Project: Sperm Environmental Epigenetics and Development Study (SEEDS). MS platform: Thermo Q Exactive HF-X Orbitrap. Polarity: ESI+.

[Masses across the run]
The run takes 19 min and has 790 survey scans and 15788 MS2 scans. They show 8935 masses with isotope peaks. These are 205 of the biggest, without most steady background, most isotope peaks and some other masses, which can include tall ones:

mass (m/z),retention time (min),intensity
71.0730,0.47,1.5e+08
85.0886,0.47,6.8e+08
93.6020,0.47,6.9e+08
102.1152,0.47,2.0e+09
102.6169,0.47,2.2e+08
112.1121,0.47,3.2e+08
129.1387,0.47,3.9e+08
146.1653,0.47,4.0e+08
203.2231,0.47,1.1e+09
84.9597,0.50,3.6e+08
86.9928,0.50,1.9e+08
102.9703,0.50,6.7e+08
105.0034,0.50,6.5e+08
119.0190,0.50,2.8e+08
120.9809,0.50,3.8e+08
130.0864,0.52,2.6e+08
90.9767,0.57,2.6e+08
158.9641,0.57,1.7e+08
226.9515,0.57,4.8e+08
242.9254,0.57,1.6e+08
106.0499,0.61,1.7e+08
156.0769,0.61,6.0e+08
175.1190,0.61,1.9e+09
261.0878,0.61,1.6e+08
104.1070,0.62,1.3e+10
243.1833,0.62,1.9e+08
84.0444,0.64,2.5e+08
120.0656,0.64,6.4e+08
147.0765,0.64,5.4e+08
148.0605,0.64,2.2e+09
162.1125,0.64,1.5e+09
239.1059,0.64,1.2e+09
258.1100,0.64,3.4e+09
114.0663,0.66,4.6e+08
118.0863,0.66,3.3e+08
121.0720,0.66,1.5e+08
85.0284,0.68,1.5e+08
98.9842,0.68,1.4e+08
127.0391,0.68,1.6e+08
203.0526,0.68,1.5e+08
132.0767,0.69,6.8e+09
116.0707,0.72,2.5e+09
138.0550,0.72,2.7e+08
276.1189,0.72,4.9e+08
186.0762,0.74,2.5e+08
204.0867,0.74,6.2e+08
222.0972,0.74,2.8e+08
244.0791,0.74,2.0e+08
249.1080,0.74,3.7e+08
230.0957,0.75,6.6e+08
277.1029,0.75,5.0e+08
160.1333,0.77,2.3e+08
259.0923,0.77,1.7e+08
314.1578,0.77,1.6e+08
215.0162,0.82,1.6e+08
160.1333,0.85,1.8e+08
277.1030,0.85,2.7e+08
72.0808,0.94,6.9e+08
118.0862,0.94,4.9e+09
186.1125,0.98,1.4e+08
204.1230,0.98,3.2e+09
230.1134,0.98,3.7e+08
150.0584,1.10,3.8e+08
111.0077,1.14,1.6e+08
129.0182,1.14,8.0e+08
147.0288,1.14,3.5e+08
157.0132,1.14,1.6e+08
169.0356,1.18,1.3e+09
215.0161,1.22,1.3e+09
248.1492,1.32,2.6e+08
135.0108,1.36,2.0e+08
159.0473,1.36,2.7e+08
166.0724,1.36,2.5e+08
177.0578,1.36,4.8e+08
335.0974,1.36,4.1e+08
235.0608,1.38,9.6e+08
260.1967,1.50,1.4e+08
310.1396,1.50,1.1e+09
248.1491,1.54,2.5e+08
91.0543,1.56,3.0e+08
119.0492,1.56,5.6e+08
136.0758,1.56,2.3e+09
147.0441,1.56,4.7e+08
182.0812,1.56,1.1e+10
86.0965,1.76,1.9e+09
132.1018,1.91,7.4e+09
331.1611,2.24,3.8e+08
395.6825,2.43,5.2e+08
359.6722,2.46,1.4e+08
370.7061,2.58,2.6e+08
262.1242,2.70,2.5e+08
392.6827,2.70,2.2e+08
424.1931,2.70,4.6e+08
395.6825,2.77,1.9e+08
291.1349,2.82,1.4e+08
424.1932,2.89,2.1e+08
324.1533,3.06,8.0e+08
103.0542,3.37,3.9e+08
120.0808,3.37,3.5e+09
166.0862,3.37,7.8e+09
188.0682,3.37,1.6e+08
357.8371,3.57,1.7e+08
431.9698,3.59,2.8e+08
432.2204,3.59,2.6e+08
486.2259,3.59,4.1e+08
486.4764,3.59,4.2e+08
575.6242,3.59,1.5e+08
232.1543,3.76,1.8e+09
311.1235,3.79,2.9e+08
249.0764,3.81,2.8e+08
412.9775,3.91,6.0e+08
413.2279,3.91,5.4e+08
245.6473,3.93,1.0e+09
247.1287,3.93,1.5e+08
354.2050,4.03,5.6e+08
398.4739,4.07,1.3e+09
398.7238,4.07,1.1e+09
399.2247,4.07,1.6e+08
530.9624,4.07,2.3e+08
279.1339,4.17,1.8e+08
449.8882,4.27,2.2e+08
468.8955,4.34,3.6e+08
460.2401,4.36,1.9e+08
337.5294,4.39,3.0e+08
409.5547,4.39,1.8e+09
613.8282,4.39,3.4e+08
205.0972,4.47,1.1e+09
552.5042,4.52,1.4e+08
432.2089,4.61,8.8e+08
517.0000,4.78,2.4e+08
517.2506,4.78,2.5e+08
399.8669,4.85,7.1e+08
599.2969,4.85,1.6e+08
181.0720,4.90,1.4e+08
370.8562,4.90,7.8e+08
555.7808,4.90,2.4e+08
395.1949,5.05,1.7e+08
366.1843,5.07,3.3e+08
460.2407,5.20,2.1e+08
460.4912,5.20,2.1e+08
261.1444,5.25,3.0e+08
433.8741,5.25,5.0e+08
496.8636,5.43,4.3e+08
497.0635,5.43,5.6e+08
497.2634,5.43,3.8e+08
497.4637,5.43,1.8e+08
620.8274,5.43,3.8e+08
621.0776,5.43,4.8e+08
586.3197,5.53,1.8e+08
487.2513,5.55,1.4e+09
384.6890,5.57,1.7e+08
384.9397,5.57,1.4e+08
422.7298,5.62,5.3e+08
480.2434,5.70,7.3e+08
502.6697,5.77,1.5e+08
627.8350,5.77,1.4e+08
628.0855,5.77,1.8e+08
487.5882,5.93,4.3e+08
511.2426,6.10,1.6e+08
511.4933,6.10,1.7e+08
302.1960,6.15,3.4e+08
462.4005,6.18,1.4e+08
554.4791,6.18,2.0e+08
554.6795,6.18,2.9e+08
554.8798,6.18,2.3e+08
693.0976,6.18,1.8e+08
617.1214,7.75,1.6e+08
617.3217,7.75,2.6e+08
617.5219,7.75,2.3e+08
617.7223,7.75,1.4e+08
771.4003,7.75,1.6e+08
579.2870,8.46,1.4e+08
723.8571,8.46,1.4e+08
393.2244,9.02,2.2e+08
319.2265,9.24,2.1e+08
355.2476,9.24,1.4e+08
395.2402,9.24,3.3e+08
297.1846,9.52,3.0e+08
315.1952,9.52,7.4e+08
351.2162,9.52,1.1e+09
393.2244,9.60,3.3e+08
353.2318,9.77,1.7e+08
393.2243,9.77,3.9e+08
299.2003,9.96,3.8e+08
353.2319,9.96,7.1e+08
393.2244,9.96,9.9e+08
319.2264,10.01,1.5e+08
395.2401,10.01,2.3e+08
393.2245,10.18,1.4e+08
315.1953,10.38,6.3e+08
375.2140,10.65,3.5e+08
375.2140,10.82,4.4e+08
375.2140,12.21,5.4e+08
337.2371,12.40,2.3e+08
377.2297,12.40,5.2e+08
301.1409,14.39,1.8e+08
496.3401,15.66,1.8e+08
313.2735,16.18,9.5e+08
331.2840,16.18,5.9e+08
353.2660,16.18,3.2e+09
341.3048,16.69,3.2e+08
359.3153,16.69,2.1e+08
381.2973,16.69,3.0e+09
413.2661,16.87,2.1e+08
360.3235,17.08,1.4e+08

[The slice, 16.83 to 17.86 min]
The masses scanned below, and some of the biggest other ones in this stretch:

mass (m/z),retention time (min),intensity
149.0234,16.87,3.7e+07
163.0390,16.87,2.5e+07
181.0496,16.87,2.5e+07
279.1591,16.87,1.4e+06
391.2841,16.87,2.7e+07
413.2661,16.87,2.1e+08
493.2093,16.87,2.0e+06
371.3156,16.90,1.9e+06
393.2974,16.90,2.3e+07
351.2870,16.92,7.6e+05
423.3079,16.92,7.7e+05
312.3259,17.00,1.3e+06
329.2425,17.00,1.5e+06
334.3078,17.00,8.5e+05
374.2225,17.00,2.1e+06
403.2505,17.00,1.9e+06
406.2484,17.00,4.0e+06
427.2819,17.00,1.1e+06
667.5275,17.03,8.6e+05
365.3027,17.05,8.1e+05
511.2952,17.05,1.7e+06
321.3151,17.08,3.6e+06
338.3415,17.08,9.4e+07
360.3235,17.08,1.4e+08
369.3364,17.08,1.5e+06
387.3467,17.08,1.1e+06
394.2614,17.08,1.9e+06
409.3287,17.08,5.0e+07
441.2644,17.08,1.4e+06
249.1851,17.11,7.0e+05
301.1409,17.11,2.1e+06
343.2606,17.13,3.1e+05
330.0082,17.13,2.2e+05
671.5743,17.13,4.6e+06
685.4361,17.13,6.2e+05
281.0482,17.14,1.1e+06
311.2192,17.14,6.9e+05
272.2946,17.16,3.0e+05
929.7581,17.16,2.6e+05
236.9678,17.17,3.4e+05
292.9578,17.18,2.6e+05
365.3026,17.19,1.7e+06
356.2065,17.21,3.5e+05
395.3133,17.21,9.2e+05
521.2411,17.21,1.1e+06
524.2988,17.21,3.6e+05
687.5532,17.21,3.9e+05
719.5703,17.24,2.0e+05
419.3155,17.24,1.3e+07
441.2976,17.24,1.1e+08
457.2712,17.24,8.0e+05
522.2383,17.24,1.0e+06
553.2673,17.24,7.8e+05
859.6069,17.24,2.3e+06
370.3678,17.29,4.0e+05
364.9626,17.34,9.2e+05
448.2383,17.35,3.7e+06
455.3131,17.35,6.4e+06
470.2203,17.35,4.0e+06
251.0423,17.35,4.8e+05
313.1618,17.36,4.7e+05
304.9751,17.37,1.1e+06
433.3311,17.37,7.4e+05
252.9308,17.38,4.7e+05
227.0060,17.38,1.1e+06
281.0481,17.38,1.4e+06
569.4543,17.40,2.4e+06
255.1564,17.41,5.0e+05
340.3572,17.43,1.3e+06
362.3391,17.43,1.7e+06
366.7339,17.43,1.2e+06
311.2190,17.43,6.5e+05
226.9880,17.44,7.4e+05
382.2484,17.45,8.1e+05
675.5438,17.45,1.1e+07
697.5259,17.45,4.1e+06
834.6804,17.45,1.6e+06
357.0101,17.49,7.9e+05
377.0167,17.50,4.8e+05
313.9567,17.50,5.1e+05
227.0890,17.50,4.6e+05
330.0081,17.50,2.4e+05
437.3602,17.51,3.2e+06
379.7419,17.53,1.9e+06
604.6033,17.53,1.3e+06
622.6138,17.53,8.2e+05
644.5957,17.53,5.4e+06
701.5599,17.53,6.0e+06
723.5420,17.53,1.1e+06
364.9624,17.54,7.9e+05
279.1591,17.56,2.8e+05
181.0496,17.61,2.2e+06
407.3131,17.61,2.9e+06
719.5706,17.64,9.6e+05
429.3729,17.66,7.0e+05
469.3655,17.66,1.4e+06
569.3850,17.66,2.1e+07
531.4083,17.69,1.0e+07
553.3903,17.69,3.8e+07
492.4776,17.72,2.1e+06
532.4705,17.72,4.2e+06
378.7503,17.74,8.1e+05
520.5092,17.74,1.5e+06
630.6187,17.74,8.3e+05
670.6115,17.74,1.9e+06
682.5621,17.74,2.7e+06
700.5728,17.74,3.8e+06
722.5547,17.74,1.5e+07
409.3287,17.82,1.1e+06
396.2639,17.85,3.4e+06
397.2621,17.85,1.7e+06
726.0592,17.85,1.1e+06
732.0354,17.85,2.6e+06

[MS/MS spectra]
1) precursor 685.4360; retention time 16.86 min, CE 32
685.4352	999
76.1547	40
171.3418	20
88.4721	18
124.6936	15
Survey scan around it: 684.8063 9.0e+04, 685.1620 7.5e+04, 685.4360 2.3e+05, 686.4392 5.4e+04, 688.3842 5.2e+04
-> Ion formula C42H63NaO4P+; adduct and structure open. This ion alone may not settle the call.

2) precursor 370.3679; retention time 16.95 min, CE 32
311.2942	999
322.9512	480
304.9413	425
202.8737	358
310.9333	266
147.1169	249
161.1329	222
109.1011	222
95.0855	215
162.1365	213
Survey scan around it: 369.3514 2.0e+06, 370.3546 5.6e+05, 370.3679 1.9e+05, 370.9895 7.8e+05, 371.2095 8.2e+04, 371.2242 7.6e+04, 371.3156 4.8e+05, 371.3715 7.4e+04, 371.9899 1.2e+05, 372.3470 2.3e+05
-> Losses from the precursor: C3H9N to 311.2942. Fragments with one fitting formula: 161.1329 C12H17+, 147.1169 C11H15+, 109.1011 C8H13+, 95.0855 C7H11+. No confident formula. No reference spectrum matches. The spectrum may be mixed.

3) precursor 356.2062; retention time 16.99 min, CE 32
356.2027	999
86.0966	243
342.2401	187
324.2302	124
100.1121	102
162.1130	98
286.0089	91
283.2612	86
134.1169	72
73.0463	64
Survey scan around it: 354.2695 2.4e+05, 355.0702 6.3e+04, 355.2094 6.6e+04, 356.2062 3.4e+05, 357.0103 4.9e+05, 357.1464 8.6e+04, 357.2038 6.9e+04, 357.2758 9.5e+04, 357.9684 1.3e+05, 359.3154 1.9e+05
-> Fragments with one fitting formula: 162.1130 C7H16NO3+, 100.1121 C6H14N+, 86.0966 C5H12N+. Commonly read as 86.0966 (leucine or isoleucine immonium), though other structures fit. No confident formula. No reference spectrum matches.

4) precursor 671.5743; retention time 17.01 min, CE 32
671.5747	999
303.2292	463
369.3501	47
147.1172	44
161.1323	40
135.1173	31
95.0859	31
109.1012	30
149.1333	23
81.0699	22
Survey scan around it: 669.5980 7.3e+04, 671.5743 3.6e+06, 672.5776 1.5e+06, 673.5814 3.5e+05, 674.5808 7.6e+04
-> Tentatively the lipid CE 18:2 (C45H76O2, [M+Na]+). Confidence 0.56.
Peaks:
- m/z 81.0699 C6H9+
- m/z 95.0859 C7H11+
- m/z 109.1012 C8H13+
- m/z 135.1173 C10H15+
- m/z 147.1172 C11H15+
- m/z 149.1333 C11H17+
- m/z 161.1323 C12H17+
- m/z 303.2292 C18H32NaO2+
- m/z 671.5747 C45H76NaO2+ precursor

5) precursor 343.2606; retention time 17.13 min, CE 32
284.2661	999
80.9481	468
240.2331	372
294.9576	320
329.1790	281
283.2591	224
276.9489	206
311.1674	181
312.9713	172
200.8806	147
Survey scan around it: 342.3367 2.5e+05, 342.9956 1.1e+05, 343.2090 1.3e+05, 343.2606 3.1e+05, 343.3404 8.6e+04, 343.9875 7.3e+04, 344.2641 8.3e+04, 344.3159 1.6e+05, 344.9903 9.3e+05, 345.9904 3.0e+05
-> Ion formula probably C21H36NaO2+. This ion alone may not settle the call. Much of the strong signal is not assigned to this ion. The spectrum may be mixed.

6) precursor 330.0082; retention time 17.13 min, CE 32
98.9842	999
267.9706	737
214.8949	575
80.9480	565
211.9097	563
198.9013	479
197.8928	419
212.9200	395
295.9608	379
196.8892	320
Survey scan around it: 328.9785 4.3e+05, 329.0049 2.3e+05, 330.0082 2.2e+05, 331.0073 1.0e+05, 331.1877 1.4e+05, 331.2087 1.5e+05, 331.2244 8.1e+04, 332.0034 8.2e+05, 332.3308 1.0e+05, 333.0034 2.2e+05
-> Reads as inorganic or metal-containing ion. Confidence 0.80.

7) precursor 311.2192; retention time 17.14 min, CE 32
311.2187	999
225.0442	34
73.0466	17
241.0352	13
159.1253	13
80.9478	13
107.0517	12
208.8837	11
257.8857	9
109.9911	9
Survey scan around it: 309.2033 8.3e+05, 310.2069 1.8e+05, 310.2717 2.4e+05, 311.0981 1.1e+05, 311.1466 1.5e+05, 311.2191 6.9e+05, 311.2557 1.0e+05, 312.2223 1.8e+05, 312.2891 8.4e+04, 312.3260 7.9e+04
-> Probably not a sample metabolite as such: magnesium adduct ion, MgC18H32ONa+. Confidence 0.97.

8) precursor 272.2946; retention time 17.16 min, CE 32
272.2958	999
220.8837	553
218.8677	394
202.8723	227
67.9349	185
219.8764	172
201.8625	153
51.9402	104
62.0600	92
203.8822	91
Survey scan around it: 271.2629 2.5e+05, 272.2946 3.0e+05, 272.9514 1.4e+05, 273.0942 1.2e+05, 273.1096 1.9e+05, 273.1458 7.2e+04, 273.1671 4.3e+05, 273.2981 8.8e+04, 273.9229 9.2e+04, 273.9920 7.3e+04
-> Reads as inorganic or metal-containing ion. This scan alone may not settle the call. Confidence 0.78.

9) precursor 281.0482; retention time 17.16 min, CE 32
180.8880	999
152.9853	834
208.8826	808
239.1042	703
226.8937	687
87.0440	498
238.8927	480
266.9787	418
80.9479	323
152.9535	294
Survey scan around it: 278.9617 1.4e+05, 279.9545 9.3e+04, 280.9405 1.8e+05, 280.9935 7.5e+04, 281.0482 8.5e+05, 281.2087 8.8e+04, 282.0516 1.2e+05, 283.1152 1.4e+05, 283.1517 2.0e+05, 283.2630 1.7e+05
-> Reads as inorganic or metal-containing ion. Confidence 0.80.

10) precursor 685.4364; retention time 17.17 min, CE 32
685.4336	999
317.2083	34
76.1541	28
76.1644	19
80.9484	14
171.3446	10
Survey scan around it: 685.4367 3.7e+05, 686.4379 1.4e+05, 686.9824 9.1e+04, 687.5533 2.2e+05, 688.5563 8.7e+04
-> Ion formula C42H63NaO4P+; adduct and structure open. This ion alone may not settle the call.

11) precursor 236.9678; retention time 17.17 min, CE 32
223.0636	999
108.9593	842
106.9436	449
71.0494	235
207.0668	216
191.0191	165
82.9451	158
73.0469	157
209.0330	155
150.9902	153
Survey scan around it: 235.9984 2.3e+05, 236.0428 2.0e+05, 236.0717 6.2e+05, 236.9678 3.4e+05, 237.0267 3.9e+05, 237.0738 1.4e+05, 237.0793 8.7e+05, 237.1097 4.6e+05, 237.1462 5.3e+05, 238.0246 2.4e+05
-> Probably not a sample metabolite as such: iron adduct ion, FeC4H6N4O3Na+. Confidence 0.89. The spectrum may be mixed.

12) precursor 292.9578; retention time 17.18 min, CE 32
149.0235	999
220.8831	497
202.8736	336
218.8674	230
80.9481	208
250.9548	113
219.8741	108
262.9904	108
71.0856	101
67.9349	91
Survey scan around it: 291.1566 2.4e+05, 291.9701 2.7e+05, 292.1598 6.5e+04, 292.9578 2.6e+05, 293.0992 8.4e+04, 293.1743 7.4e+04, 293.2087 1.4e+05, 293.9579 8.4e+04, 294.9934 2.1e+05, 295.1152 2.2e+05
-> Reads as inorganic or metal-containing ion. Confidence 0.80. The spectrum may be mixed.

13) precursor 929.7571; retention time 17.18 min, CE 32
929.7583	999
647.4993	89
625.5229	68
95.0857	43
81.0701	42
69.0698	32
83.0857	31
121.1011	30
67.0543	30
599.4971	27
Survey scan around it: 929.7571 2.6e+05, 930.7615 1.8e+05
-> Likely formula C59H102O6 ([M+Na]+, ion C59H102NaO6+). Confidence 0.89. Likely class: Glycerolipids.
Peaks:
- m/z 67.0543 C5H7+
- m/z 69.0698 C5H9+
- m/z 81.0701 C6H9+
- m/z 83.0857 C6H11+
- m/z 95.0857 C7H11+
- m/z 121.1011 C9H13+
- m/z 647.4993 C41H68NaO4+
- m/z 929.7583 C59H102NaO6+ precursor

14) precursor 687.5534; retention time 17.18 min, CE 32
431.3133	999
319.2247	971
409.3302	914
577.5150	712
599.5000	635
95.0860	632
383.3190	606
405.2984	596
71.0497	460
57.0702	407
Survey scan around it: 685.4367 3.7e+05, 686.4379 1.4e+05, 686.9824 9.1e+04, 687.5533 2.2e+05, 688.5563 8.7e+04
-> Likely formula C41H76O6 ([M+Na]+, ion C41H76NaO6+). Confidence 0.95. Likely class: Glycerolipids.
Peaks:
- m/z 57.0702 C4H9+
- m/z 71.0497 C4H7O+
- m/z 95.0860 C7H11+
- m/z 319.2247 C18H32NaO3+
- m/z 405.2984 C23H42NaO4+
- m/z 431.3133 C25H44NaO4+
- m/z 577.5150 C35H70NaO4+ (C6H6O2 lost)
- m/z 599.5000 C37H68NaO4+ (C4H8O2 lost)

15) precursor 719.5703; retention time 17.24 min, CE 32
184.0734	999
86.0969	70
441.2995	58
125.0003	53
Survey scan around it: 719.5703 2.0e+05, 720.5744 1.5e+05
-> Likely formula C39H79N2O7P ([M+H]+, ion C39H80N2O7P+). Confidence 0.91.
Peaks:
- m/z 86.0969 C5H12N+
- m/z 125.0003 C2H6O4P+
- m/z 184.0734 C5H15NO4P+
- m/z 441.2995 C21H46O7P+

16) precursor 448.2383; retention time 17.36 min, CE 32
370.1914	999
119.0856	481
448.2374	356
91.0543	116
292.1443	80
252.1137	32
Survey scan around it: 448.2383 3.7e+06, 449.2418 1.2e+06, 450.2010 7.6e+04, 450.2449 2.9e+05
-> Putatively 2-(2H-Benzotriazol-2-yl)-4,6-bis(1-methyl-1-phenylethyl)phenol (C30H29N3O, [M+H]+): CC(C)(c1ccccc1)c1cc(-n2nc3ccccc3n2)c(O)c(C(C)(C)c2ccccc2)c1.
Peaks:
- m/z 91.0543 C7H7+
- m/z 119.0856 C9H11+ from *C(C)(C)c1ccccc1
- m/z 252.1137 C15H14N3O+ (C15H16 lost)
- m/z 292.1443 C18H18N3O+ (C12H12 lost)
- m/z 370.1914 C24H24N3O+ (C6H6 lost)
- m/z 448.2374 C30H30N3O+ precursor

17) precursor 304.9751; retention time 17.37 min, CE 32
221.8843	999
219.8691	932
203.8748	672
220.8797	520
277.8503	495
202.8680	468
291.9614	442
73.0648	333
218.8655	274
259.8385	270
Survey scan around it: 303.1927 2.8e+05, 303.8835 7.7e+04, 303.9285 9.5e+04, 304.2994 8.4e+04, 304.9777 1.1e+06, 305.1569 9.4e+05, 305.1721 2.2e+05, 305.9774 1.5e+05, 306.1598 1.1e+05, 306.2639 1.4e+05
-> Reads as inorganic or metal-containing ion. Confidence 0.80. The spectrum may be mixed.

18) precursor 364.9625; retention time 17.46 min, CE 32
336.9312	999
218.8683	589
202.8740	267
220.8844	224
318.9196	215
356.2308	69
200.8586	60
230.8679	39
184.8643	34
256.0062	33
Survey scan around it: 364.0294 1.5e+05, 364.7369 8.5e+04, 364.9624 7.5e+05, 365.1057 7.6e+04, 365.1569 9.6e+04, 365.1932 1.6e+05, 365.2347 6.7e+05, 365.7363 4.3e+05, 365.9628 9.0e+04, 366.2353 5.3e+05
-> Reads as inorganic or metal-containing ion. Confidence 0.80. The spectrum may be mixed.

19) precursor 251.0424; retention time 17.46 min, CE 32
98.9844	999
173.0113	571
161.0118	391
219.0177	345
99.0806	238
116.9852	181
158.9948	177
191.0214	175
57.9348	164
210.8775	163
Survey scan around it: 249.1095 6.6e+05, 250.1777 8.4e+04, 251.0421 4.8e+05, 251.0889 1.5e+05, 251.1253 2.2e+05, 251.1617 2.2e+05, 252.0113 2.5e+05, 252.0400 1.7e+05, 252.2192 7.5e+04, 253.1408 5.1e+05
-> Fragments with one fitting formula: 99.0806 C6H11O+. No confident formula. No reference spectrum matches. The spectrum may be mixed.

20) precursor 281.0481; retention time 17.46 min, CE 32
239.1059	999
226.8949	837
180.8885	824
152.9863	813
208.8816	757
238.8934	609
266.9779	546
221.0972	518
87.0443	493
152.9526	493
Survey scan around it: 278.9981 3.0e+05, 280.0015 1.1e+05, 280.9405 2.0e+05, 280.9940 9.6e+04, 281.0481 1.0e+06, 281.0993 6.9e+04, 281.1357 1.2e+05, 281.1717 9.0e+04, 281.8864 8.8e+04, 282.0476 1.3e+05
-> Reads as inorganic or metal-containing ion. Confidence 0.80.

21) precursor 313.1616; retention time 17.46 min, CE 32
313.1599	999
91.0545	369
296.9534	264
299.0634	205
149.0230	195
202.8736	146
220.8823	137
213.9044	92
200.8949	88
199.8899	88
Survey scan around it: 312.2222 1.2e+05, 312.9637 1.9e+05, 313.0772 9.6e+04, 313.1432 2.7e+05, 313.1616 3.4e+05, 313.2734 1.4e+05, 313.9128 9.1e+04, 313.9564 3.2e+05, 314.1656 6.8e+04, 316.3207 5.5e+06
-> Fragments with one fitting formula: 91.0545 C7H7+. Commonly read as 91.0545 (benzyl or tropylium), though other structures fit. No confident formula. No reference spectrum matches. The spectrum may be mixed.

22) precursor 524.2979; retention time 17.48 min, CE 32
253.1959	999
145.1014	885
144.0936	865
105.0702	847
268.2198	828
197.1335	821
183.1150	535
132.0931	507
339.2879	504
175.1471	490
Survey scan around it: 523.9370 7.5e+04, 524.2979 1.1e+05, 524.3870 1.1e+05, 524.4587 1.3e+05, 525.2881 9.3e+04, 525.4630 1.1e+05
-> Likely the lipid LPS 18:1 (C24H46NO9P, [M+H]+). This scan alone may not settle the call. Confidence 0.71. The spectrum may be mixed.
Peaks:
- m/z 105.0702 C8H9+
- m/z 145.1014 C11H13+
- m/z 183.1150 C7H20O3P+
- m/z 197.1335 C15H17+
- m/z 253.1959 C19H25+

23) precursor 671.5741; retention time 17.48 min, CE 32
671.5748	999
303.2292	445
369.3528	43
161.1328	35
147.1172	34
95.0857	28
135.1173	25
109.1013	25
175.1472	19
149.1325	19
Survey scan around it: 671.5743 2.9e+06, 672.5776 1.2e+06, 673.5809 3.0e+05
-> Tentatively the lipid CE 18:2 (C45H76O2, [M+Na]+). Confidence 0.57.
Peaks:
- m/z 95.0857 C7H11+
- m/z 109.1013 C8H13+
- m/z 135.1173 C10H15+
- m/z 147.1172 C11H15+
- m/z 149.1325 C11H17+
- m/z 161.1328 C12H17+
- m/z 303.2292 C18H32NaO2+
- m/z 369.3528 C27H45+
- m/z 671.5748 C45H76NaO2+ precursor

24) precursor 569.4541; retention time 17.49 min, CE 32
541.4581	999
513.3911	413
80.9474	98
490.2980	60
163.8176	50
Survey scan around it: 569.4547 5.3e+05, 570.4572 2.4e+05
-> Losses from the precursor: C4H8 to 513.3911. Formula candidates: C35H62NaO4+ 0.31. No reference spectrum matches.

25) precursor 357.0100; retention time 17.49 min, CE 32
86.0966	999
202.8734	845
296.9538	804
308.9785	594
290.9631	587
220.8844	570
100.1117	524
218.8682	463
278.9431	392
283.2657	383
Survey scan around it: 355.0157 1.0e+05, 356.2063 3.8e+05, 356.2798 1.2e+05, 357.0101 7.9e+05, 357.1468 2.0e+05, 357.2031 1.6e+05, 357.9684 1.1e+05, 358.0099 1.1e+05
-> Reads as inorganic or metal-containing ion. Confidence 0.80.

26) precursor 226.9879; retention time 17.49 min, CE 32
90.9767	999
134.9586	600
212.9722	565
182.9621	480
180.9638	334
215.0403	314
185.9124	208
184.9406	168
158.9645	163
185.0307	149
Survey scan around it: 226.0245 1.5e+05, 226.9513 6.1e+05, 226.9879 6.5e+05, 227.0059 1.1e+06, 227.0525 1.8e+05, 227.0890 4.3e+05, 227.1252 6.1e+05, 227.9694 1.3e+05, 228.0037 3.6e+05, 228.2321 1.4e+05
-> Reads as inorganic or metal-containing ion. Confidence 0.80. The spectrum may be mixed.

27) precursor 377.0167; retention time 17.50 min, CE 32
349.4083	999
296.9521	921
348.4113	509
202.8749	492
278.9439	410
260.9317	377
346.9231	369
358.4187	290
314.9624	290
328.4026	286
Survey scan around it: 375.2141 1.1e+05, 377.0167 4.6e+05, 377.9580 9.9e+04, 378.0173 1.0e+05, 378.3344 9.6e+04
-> Reads as inorganic or metal-containing ion. This scan alone may not settle the call. Confidence 0.78.

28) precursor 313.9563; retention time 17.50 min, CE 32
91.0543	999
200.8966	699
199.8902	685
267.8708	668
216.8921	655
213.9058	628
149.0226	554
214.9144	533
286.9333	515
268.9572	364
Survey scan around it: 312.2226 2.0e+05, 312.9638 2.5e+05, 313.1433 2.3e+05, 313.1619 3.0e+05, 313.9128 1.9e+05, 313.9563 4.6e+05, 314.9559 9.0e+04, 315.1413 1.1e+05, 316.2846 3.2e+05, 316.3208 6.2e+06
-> Reads as inorganic or metal-containing ion. Confidence 0.80.

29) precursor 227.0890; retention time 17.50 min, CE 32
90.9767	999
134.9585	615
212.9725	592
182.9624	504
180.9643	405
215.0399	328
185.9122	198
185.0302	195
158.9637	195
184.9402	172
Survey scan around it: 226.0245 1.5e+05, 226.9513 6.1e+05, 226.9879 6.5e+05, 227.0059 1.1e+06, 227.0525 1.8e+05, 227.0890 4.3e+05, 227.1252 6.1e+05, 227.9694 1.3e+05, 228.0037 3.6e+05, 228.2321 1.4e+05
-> Reads as inorganic or metal-containing ion. Confidence 0.80. The spectrum may be mixed.

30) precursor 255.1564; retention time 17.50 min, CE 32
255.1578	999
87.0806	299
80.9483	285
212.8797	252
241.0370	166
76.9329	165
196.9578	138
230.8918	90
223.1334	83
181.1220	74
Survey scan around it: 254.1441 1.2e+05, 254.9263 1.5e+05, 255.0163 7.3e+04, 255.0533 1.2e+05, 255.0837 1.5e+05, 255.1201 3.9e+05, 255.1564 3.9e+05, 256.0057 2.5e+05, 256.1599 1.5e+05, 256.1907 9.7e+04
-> Fragments with one fitting formula: 87.0806 C5H11O+. No confident formula. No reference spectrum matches. The spectrum may be mixed.

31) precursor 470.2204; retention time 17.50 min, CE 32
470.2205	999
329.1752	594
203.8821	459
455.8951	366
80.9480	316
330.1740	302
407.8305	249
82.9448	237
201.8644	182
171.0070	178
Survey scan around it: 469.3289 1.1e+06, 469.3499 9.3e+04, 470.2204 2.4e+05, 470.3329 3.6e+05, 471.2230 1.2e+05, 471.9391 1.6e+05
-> Elutes with scan 16, and the two masses fit one molecule, C30H29N3O, as [M+H]+ there and [M+Na]+ here. That would make the ion C30H29N3NaO+.

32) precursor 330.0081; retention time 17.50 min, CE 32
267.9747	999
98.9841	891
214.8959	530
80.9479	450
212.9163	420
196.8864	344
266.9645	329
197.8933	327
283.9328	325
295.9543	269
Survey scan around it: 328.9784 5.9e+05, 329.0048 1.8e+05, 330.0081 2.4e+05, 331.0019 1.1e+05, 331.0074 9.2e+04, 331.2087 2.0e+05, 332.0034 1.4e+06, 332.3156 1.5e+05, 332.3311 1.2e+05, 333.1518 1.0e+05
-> Reads as inorganic or metal-containing ion. Confidence 0.80.

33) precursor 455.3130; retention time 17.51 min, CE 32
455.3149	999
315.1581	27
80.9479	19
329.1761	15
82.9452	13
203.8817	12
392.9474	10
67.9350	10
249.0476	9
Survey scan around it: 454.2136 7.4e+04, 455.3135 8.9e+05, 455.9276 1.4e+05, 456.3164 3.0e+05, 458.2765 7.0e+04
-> Ion formula probably C27H44NaO4+. This scan alone may not settle the call.

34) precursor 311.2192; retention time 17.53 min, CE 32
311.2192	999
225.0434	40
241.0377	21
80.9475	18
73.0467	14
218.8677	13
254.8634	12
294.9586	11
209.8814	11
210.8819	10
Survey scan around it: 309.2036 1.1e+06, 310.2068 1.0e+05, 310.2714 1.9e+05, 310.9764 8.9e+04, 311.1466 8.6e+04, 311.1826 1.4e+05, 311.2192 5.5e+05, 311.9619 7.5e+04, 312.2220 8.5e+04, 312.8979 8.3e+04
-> Probably not a sample metabolite as such: magnesium adduct ion, MgC18H32ONa+. Confidence 0.97.

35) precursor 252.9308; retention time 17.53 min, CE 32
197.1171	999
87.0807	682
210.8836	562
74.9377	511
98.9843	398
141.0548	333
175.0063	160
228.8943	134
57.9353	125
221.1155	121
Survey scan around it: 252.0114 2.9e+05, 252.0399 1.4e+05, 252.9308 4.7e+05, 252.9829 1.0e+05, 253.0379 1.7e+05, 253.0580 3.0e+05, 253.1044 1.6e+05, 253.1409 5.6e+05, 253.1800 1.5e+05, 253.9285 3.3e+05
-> Losses from the precursor: C3H6 to 210.8836. No confident formula. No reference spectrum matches. The spectrum may be mixed.

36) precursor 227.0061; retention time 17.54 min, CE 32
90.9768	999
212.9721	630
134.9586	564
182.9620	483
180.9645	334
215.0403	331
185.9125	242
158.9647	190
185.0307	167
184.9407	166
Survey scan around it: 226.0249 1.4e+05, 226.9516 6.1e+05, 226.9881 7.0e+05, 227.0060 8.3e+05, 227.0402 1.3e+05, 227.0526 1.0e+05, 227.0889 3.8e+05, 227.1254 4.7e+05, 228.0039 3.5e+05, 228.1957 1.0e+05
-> Reads as inorganic or metal-containing ion. Confidence 0.80. The spectrum may be mixed.

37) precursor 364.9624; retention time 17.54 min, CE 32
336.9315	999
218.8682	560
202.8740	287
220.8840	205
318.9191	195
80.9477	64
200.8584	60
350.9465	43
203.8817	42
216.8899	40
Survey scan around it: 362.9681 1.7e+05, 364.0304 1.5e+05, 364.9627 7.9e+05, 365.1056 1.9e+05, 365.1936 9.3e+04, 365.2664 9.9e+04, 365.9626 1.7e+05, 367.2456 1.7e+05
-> Reads as inorganic or metal-containing ion. Confidence 0.80.

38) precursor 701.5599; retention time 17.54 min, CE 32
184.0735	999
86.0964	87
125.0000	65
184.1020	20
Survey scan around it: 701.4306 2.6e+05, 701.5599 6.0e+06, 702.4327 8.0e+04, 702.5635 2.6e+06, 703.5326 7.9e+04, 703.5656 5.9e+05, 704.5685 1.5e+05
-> [M+H]+ of SM 34:2;O2, C39H77N2O6P (rule-based lipid annotation).
Peaks:
- m/z 86.0964 C5H12N+
- m/z 125.0000 C2H6O4P+
- m/z 184.0735 C5H15NO4P+

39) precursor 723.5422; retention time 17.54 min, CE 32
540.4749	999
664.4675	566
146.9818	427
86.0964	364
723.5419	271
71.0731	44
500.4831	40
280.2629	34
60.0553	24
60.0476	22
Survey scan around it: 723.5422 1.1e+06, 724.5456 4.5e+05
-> Appears at about the same time as scan 38, and the two masses fit one molecule, C39H77N2O6P, as [M+H]+ there and [M+Na]+ here. So this ion is probably C39H77N2NaO6P+.
Peaks:
- m/z 86.0964 C5H12N+
- m/z 146.9818 C2H5NaO4P+
- m/z 540.4749 C34H63NNaO2+ (C5H14NO4P lost)
- m/z 664.4675 C36H68NNaO6P+ (C3H9N lost)
- m/z 723.5419 C39H77N2NaO6P+ precursor

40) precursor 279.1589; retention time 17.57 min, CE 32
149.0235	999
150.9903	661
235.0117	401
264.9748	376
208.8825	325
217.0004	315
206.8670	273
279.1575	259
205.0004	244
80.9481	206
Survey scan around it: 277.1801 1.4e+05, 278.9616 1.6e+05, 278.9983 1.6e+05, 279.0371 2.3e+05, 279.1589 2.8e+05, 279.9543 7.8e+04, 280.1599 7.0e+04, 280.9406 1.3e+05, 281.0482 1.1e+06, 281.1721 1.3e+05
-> Ion formula probably C16H23O4+. Much of the strong signal is not assigned to this ion. The spectrum may be mixed.

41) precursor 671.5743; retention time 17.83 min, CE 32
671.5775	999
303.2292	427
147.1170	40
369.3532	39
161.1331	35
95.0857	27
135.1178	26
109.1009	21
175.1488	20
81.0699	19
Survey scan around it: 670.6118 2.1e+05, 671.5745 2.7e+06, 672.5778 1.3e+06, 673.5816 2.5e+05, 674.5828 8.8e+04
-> Tentatively the lipid CE 18:2 (C45H76O2, [M+Na]+). Confidence 0.56.
Peaks:
- m/z 81.0699 C6H9+
- m/z 95.0857 C7H11+
- m/z 109.1009 C8H13+
- m/z 135.1178 C10H15+
- m/z 147.1170 C11H15+
- m/z 161.1331 C12H17+
- m/z 175.1488 C13H19+
- m/z 303.2292 C18H32NaO2+
- m/z 369.3532 C27H45+
- m/z 671.5775 C45H76NaO2+ precursor

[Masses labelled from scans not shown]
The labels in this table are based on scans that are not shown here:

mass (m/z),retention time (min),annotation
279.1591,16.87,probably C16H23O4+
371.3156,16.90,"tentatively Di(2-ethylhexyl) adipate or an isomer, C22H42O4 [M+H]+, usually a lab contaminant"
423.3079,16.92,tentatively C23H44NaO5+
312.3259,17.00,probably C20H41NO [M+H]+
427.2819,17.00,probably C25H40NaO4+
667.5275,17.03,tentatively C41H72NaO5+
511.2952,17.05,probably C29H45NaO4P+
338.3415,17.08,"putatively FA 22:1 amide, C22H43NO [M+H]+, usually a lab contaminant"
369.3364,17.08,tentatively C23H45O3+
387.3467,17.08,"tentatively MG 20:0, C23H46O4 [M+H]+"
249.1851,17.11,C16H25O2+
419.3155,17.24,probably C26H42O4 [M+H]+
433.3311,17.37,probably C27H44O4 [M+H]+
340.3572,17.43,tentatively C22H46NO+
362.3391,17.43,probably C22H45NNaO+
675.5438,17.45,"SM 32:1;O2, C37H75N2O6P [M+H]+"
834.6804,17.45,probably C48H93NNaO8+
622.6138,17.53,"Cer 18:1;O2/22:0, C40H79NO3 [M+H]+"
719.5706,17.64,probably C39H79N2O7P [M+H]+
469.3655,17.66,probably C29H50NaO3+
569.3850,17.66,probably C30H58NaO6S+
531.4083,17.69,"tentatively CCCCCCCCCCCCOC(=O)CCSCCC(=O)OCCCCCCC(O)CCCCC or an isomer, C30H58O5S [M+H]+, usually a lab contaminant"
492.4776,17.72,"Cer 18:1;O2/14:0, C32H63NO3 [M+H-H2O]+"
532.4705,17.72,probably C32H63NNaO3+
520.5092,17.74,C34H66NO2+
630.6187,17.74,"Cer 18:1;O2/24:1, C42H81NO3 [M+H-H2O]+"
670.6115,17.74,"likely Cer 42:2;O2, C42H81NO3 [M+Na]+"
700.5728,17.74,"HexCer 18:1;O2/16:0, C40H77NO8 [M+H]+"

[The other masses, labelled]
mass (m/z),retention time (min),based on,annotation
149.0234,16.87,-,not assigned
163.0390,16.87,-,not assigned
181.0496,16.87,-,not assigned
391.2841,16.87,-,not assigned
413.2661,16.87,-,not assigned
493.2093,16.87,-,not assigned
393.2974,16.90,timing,"probably [M+Na]+ of the molecule that gives 371.3156 (tentatively Di(2-ethylhexyl) adipate or an isomer), usually a lab contaminant"
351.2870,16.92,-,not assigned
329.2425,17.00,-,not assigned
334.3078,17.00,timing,probably [M+Na]+ of the molecule that gives 312.3259 (C20H41NO)
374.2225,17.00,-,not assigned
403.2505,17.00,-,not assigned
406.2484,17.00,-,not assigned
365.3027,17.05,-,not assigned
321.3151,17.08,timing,"probably [M+H-NH3]+ of the molecule that gives 338.3415 (putatively FA 22:1 amide), usually a lab contaminant"
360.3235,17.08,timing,"probably [M+Na]+ of the molecule that gives 338.3415 (putatively FA 22:1 amide), usually a lab contaminant"
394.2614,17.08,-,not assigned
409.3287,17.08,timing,probably [M+Na]+ of the molecule that gives 387.3467 (tentatively MG 20:0)
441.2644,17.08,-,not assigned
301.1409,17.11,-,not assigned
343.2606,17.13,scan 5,tentatively C21H36NaO2+ (the spectrum may be mixed)
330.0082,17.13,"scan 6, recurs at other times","probably an inorganic or metal-containing ion (perhaps background, or a peak's tail)"
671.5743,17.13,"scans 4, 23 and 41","tentatively CE 18:2, C45H76O2 [M+Na]+"
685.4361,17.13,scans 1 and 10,probably C42H63NaO4P+
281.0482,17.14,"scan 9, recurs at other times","probably an inorganic or metal-containing ion (perhaps background, or a peak's tail)"
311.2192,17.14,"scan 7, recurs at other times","probably a magnesium adduct ion (perhaps background, or a peak's tail)"
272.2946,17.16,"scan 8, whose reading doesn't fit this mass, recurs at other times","not assigned (perhaps background, or a peak's tail)"
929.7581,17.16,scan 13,probably C59H102O6 [M+Na]+
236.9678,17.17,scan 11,probably an iron adduct ion
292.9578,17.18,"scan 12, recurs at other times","probably an inorganic or metal-containing ion (perhaps background, or a peak's tail)"
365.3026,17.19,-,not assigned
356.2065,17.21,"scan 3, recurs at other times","not assigned (perhaps background, or a peak's tail)"
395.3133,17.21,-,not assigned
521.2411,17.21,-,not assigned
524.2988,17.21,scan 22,"likely LPS 18:1, C24H46NO9P [M+H]+ (the spectrum may be mixed)"
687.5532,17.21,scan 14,probably C41H76O6 [M+Na]+
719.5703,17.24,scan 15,probably C39H79N2O7P [M+H]+
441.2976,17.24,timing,probably [M+Na]+ of the molecule that gives 419.3155 (C26H42O4)
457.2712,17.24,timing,probably [M+K]+ of the molecule that gives 419.3155 (C26H42O4)
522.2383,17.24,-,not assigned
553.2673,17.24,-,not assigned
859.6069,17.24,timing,probably [2M+Na]+ of the molecule that gives 419.3155 (C26H42O4)
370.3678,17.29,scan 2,not assigned
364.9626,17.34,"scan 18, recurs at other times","probably an inorganic or metal-containing ion (perhaps background, or a peak's tail)"
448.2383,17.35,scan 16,"putatively 2-(2H-Benzotriazol-2-yl)-4,6-bis(1-methyl-1-phenylethyl)phenol, C30H29N3O [M+H]+, usually a lab contaminant"
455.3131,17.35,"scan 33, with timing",probably [M+Na]+ of the molecule that gives 433.3311 (C27H44O4)
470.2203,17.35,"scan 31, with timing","probably [M+Na]+ of the molecule that gives 448.2383 (C30H29N3O), usually a lab contaminant"
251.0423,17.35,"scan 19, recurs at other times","not assigned (perhaps background, or a peak's tail)"
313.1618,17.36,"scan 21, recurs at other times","not assigned (perhaps background, or a peak's tail)"
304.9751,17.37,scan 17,probably an inorganic or metal-containing ion
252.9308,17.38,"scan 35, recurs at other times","not assigned (perhaps background, or a peak's tail)"
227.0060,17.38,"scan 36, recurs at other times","probably an inorganic or metal-containing ion (perhaps background, or a peak's tail)"
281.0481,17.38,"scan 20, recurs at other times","probably an inorganic or metal-containing ion (perhaps background, or a peak's tail)"
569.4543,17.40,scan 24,not assigned
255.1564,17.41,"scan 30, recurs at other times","not assigned (perhaps background, or a peak's tail)"
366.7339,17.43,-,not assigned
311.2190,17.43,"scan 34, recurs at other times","probably a magnesium adduct ion (perhaps background, or a peak's tail)"
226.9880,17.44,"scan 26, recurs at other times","probably an inorganic or metal-containing ion (perhaps background, or a peak's tail)"
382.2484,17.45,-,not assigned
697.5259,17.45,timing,probably [M+Na]+ of the molecule that gives 675.5438 (SM 32:1;O2)
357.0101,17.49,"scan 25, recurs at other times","probably an inorganic or metal-containing ion (perhaps background, or a peak's tail)"
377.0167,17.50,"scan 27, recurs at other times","probably an inorganic or metal-containing ion (perhaps background, or a peak's tail)"
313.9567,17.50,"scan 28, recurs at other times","probably an inorganic or metal-containing ion (perhaps background, or a peak's tail)"
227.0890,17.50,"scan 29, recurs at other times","probably an inorganic or metal-containing ion (perhaps background, or a peak's tail)"
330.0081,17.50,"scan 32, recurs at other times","probably an inorganic or metal-containing ion (perhaps background, or a peak's tail)"
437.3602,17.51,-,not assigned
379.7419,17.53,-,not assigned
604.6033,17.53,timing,probably [M+H-H2O]+ of the molecule that gives 622.6138 (Cer 18:1;O2/22:0)
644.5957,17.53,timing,probably [M+Na]+ of the molecule that gives 622.6138 (Cer 18:1;O2/22:0)
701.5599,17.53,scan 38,"SM 34:2;O2, C39H77N2O6P [M+H]+"
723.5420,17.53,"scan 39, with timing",probably [M+Na]+ of the molecule that gives 701.5599 (SM 34:2;O2)
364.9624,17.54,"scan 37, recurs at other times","probably an inorganic or metal-containing ion (perhaps background, or a peak's tail)"
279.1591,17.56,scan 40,tentatively C16H23O4+ (the spectrum may be mixed)
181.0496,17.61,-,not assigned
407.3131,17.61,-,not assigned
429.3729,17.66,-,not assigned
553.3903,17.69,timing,"probably [M+Na]+ of the molecule that gives 531.4083 (tentatively CCCCCCCCCCCCOC(=O)CCSCCC(=O)OCCCCCCC(O)CCCCC or an isomer), usually a lab contaminant"
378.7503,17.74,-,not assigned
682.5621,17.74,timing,probably [M+H-H2O]+ of the molecule that gives 700.5728 (HexCer 18:1;O2/16:0)
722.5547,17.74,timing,probably [M+Na]+ of the molecule that gives 700.5728 (HexCer 18:1;O2/16:0)
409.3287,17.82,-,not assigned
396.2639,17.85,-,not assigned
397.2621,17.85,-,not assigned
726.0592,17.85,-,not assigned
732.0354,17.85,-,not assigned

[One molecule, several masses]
- At 16.90 min, 2 masses probably come from one molecule, tentatively Di(2-ethylhexyl) adipate or an isomer (C22H42O4), usually a lab contaminant: 371.3156 [M+H]+ and 393.2974 [M+Na]+.
- At 17.00 min, 2 masses probably come from one molecule, C20H41NO: 312.3259 [M+H]+ and 334.3078 [M+Na]+.
- At 17.08 min, 3 masses probably come from one molecule, putatively FA 22:1 amide (C22H43NO), usually a lab contaminant: 338.3415 [M+H]+, 360.3235 [M+Na]+ and 321.3151 [M+H-NH3]+.
- At 17.08 min, 2 masses probably come from one molecule, tentatively MG 20:0 (C23H46O4): 387.3467 [M+H]+ and 409.3287 [M+Na]+.
- At 17.24 min, 4 masses probably come from one molecule, C26H42O4: 419.3155 [M+H]+, 441.2976 [M+Na]+, 457.2712 [M+K]+ and 859.6069 [2M+Na]+.
- At 17.35 min, 2 masses probably come from one molecule, putatively 2-(2H-Benzotriazol-2-yl)-4,6-bis(1-methyl-1-phenylethyl)phenol (C30H29N3O), usually a lab contaminant: 448.2383 [M+H]+ and 470.2203 [M+Na]+.
- At 17.37 min, 2 masses probably come from one molecule, C27H44O4: 433.3311 [M+H]+ and 455.3131 [M+Na]+.
- At 17.45 min, 2 masses probably come from one molecule, SM 32:1;O2 (C37H75N2O6P): 675.5438 [M+H]+ and 697.5259 [M+Na]+.
- At 17.53 min, 2 masses probably come from one molecule, SM 34:2;O2 (C39H77N2O6P): 701.5599 [M+H]+ and 723.5420 [M+Na]+.
- At 17.53 min, 3 masses probably come from one molecule, Cer 18:1;O2/22:0 (C40H79NO3): 622.6138 [M+H]+, 644.5957 [M+Na]+ and 604.6033 [M+H-H2O]+.
- At 17.69 min, 2 masses probably come from one molecule, tentatively CCCCCCCCCCCCOC(=O)CCSCCC(=O)OCCCCCCC(O)CCCCC or an isomer (C30H58O5S), usually a lab contaminant: 531.4083 [M+H]+ and 553.3903 [M+Na]+.
- At 17.74 min, 3 masses probably come from one molecule, HexCer 18:1;O2/16:0 (C40H77NO8): 700.5728 [M+H]+, 722.5547 [M+Na]+ and 682.5621 [M+H-H2O]+.